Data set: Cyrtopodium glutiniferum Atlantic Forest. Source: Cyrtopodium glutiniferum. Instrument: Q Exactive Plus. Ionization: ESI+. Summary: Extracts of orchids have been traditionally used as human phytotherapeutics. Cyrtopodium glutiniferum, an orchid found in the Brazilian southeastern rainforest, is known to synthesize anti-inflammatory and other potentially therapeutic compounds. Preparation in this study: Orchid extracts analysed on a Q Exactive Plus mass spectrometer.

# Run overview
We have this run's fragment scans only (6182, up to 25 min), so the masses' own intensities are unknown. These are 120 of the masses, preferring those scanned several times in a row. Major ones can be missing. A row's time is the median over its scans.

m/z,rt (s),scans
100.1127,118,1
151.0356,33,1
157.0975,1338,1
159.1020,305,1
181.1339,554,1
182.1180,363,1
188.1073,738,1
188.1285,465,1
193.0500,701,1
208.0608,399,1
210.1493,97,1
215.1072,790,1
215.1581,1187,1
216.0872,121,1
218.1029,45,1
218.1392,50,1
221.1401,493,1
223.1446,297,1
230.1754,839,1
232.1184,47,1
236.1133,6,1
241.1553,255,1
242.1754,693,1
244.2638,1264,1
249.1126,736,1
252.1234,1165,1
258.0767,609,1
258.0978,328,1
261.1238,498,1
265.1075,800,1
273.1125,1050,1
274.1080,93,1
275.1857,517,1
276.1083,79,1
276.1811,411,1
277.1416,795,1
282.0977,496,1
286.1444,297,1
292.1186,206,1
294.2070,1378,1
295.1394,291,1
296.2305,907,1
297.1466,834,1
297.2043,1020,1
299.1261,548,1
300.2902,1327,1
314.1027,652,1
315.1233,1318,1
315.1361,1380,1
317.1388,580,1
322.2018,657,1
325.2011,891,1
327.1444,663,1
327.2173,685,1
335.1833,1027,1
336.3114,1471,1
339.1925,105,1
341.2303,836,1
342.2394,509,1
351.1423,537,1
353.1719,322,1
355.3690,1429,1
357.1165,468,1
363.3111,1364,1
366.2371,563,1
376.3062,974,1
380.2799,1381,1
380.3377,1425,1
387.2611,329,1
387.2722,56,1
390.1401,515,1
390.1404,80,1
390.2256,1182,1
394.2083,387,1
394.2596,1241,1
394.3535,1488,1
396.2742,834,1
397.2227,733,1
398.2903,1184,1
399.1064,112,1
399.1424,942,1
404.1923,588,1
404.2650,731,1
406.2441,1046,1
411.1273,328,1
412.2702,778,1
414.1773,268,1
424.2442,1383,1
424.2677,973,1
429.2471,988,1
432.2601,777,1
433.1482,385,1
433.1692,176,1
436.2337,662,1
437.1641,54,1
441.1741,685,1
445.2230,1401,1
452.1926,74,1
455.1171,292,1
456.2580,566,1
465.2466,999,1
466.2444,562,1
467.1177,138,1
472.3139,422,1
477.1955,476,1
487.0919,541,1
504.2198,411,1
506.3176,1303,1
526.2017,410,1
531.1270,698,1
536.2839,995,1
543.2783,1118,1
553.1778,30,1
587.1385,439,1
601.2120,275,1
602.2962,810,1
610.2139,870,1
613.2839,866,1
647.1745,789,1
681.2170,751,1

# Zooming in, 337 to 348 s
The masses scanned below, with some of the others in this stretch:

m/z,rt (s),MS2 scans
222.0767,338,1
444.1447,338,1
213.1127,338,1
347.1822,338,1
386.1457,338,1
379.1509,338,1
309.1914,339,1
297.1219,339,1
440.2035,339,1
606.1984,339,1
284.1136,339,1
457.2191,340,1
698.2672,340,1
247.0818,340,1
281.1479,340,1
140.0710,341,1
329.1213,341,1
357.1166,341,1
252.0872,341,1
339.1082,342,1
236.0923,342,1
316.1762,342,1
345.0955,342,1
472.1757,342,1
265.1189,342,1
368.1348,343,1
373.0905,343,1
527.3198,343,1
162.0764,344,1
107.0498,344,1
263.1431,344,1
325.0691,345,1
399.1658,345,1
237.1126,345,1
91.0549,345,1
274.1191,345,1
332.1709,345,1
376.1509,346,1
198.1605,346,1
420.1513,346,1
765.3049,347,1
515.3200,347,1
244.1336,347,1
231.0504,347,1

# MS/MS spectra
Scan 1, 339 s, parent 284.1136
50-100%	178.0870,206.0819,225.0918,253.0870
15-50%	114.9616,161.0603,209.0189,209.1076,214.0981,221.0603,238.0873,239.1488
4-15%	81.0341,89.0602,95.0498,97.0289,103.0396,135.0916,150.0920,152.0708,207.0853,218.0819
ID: Tentative composition C13H18NO6+. The call may need more than this one scan. Some main peaks are unassigned, so the spectrum may be mixed.

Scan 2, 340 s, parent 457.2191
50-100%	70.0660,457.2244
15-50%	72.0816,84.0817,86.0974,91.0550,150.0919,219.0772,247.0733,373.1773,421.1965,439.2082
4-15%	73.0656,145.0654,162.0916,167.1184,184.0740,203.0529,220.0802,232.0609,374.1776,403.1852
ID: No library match. No confident formula. Fragments with one fitting formula: 150.0919 C9H12NO+, 91.0550 C7H7+, 84.0817 C5H10N+, 72.0816 C4H10N+, 70.0660 C4H8N+.

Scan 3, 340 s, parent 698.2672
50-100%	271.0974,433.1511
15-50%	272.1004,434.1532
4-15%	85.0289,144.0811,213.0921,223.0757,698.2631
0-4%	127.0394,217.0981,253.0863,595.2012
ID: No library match. No confident formula. Fragments with one fitting formula: 144.0811 C10H10N+, 85.0289 C4H5O2+.

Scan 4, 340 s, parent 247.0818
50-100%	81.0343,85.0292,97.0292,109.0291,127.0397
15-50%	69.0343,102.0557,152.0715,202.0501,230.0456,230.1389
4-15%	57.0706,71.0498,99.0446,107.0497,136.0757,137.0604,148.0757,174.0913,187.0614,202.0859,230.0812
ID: Ion formula C10H15O7+; adduct and structure open. Confidence 1.00.

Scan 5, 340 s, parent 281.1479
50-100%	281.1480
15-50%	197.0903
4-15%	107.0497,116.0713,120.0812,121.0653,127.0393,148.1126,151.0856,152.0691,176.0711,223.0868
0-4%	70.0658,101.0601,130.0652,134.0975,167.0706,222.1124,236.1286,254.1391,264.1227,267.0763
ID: Tentative composition C12H22N2NaO4+. Confidence 0.65.

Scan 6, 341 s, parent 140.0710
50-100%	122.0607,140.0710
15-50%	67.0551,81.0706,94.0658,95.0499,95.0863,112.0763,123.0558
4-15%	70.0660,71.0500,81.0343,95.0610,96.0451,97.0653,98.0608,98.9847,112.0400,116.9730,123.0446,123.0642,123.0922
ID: Ion formula C7H10NO2+; adduct and structure open. Confidence 0.99.

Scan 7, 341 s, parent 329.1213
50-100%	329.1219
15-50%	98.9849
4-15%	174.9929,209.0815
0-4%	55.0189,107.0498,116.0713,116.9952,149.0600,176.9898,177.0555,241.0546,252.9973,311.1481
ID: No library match. Candidate ion formulas, none certain: C13H22NaO8+, score 0.12.

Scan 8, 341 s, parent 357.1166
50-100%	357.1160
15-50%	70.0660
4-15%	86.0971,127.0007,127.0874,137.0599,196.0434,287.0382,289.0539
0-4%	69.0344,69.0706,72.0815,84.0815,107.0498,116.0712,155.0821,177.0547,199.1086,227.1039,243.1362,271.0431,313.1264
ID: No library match. No confident formula. Neutral losses: C5H8 to 289.0539. Fragments with one fitting formula: 127.0874 C6H11N2O+, 116.0712 C5H10NO2+, 107.0498 C7H7O+, 86.0971 C5H12N+, 70.0660 C4H8N+.

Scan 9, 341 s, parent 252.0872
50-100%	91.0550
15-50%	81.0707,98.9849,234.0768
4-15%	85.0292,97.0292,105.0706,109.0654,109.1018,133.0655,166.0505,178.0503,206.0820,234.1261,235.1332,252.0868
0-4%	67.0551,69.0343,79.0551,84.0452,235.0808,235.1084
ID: Ion formula C12H14NO5+; adduct and structure open. Confidence 0.99.

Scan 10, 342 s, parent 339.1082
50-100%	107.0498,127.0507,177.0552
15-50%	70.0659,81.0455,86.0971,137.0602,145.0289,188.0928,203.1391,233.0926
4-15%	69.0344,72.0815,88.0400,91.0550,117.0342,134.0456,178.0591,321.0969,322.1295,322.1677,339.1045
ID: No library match. No confident formula. Neutral losses: C6H10O5 to 177.0552. Fragments with one fitting formula: 127.0507 C5H7N2O2+, 107.0498 C7H7O+, 86.0971 C5H12N+, 81.0455 C4H5N2+, 70.0659 C4H8N+.

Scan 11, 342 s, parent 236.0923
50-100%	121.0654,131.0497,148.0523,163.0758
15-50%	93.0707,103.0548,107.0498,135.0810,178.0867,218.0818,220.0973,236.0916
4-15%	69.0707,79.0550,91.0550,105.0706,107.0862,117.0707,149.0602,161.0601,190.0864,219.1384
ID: Ion formula C12H14NO4+; adduct and structure open. Confidence 1.00.

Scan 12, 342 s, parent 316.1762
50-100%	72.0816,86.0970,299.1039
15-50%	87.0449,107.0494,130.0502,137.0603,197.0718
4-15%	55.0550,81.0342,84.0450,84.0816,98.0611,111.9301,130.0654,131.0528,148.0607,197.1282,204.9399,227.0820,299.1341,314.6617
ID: Tentative composition C15H26NO6+. Confidence 0.51.

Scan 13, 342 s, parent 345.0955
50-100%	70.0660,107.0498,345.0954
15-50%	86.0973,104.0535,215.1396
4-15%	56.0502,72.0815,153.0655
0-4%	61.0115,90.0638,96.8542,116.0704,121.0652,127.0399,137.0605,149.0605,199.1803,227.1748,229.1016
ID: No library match. No confident formula. Fragments with one fitting formula: 107.0498 C7H7O+, 86.0973 C5H12N+, 72.0815 C4H10N+, 70.0660 C4H8N+, 56.0502 C3H6N+.

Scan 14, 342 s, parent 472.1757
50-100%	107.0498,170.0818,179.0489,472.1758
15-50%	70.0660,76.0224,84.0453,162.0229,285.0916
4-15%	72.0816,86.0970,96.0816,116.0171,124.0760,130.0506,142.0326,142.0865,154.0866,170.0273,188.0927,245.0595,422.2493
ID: C20H30N3O8S+; most likely C20H29N3O8S as [M+H]+. No structure assigned. Confidence 0.91. Likely class: Carboxylic acids and derivatives.

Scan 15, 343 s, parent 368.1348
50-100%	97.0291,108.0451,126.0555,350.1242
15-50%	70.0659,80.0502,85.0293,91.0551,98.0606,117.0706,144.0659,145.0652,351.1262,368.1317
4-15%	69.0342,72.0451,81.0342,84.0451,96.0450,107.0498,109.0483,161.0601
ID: Ion formula C17H22NO8+; adduct and structure open. Confidence 0.95.

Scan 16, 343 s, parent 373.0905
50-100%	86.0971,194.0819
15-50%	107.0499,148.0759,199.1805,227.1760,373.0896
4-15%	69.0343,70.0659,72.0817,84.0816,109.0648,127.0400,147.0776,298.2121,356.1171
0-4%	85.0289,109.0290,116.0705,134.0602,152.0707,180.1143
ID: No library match. No confident formula. Fragments with one fitting formula: 147.0776 C5H11N2O3+, 107.0499 C7H7O+, 86.0971 C5H12N+, 84.0816 C5H10N+, 70.0659 C4H8N+.

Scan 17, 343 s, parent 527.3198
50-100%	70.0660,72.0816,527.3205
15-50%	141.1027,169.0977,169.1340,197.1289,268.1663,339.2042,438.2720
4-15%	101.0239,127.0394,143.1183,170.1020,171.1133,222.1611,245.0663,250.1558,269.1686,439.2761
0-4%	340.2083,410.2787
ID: C24H43N6O7+; most likely C24H42N6O7 as [M+H]+. No structure assigned. Confidence 0.98. Likely class: Polypeptides.

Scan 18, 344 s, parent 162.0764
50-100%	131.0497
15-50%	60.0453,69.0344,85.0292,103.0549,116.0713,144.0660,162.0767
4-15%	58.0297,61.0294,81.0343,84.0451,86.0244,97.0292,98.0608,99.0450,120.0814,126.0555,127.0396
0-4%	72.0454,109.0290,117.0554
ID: Ion formula C6H12NO4+; adduct and structure open. Confidence 1.00.
Chance of each structure: 2-amino-3,4,5,6-tetrahydroxyhexanal, NC(C=O)C(O)C(O)C(O)CO as [M+H-H2O]+ 0.11; Glucosamine, NC1C(O)OC(CO)C(O)C1O as [M+H-H2O]+ 0.05; 3-amino-2,3-dideoxy-scyllo-inosose, NC1CC(=O)C(O)C(O)C1O as [M+H]+ 0.03; something else 0.81

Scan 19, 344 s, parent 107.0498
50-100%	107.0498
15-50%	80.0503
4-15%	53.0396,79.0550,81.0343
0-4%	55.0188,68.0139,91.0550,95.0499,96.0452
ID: Ion formula C7H7O+; adduct and structure open. May be an in-source fragment.

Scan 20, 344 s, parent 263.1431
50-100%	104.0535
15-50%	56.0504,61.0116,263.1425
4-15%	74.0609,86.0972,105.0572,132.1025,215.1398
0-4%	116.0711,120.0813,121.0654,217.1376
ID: C11H23N2O3S+; most likely C11H22N2O3S as [M+H]+. No structure assigned. Confidence 0.99. Likely class: Carboxylic acids and derivatives.

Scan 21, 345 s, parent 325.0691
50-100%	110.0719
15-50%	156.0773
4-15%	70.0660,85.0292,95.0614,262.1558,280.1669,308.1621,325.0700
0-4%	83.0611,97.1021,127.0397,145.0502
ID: Tentative composition C13H18KO7+. This ion alone may not settle the call.

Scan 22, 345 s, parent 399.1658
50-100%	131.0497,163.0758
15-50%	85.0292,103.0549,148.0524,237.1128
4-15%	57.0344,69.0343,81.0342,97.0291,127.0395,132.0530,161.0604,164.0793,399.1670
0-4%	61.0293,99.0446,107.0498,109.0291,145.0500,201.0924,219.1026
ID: Tentatively COc1cc(C=CCO)ccc1OC(CO)COC1OC(CO)C(O)C(O)C1O or a related isomer (C19H28O10, [M+H-H2O]+). Confidence 0.50.
Chance of each structure for C19H28O10 [M+H-H2O]+: COc1cc(C=CCO)ccc1OC(CO)COC1OC(CO)C(O)C(O)C1O 0.07; COc1cc(C=CCOC(CO)COC2OC(CO)C(O)C(O)C2O)ccc1O 0.04; something else 0.89

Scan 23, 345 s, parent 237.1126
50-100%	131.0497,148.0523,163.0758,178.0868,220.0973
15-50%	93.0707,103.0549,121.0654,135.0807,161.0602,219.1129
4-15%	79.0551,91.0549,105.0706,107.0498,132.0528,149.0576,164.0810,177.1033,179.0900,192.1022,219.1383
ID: C13H17O4+; most likely C13H16O4 as [M+H]+. No structure assigned. Confidence 0.97.

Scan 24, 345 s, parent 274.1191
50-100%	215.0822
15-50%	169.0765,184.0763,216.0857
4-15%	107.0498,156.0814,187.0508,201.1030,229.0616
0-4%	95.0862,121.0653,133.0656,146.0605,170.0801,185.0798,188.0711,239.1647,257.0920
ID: C14H16N3O3+; most likely C14H15N3O3 as [M+H]+. No structure assigned. Confidence 0.85.
Chance of each structure for C14H15N3O3 [M+H]+: NC(=O)CC1NC(C(=O)O)Cc2c1[nH]c1ccccc21 (in silico) 0.20; something else 0.80

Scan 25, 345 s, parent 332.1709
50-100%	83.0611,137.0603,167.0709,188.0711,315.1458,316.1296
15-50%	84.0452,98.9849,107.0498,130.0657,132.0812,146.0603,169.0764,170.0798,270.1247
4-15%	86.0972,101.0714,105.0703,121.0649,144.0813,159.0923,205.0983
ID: Tentative composition C15H26NO7+. The call may need more than this one scan. Confidence 0.62.

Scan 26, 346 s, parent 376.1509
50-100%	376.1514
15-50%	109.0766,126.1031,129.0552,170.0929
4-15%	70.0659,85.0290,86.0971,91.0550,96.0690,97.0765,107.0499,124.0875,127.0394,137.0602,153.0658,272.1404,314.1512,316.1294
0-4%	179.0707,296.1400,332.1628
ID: Ion C18H22N3O6+; neutral C18H21N3O6, RDBE 10; structure open.

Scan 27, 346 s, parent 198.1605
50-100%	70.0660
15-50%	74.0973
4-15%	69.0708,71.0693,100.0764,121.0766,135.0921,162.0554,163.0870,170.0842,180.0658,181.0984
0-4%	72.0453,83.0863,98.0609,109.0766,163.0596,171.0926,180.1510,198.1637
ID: Ion formula C10H20N3O+; adduct and structure open. This ion alone may not settle the call. Confidence 0.90.

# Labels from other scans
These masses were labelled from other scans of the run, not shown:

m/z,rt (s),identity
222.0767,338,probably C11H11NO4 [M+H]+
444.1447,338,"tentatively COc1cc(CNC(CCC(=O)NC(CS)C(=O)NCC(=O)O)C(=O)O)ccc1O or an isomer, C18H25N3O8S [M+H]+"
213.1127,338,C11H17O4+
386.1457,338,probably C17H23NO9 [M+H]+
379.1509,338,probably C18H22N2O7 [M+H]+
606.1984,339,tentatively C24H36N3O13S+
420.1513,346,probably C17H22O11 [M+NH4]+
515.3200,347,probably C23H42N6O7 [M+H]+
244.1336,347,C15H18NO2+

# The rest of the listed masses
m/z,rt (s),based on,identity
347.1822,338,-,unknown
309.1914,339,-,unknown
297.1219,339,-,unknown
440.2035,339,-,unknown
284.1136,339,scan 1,tentatively C13H18NO6+ (the spectrum may be mixed)
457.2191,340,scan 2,unknown
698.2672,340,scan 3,unknown
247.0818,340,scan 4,C10H15O7+
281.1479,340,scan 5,tentatively C12H22N2NaO4+
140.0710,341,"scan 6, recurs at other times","C7H10NO2+ (perhaps background, or a peak's tail)"
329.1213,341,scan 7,unknown
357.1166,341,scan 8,unknown
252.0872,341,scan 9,C12H14NO5+
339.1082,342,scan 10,unknown
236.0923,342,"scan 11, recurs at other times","C12H14NO4+ (perhaps background, or a peak's tail)"
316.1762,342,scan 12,tentatively C15H26NO6+
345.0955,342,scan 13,unknown
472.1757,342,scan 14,probably C20H29N3O8S [M+H]+
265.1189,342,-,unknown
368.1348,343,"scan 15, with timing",probably [M+H-H2O]+ of the molecule that gives 386.1457 (C17H23NO9)
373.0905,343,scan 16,unknown
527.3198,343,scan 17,probably C24H42N6O7 [M+H]+
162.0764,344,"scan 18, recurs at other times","C6H12NO4+ (perhaps background, or a peak's tail)"
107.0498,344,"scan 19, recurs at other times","probably C7H7O+ (perhaps background, or a peak's tail)"
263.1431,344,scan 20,probably C11H22N2O3S [M+H]+
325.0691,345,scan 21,tentatively C13H18KO7+
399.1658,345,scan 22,"tentatively COc1cc(C=CCO)ccc1OC(CO)COC1OC(CO)C(O)C(O)C1O or an isomer, C19H28O10 [M+H-H2O]+"
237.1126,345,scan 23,probably C13H16O4 [M+H]+
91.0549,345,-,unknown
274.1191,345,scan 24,probably C14H15N3O3 [M+H]+
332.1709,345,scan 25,tentatively C15H26NO7+
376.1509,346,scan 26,C18H22N3O6+
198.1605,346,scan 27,probably C10H20N3O+
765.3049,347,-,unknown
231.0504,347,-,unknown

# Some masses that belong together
- At 338 s, 2 masses probably come from one molecule, C17H23NO9: 386.1457 [M+H]+ and 368.1348 [M+H-H2O]+.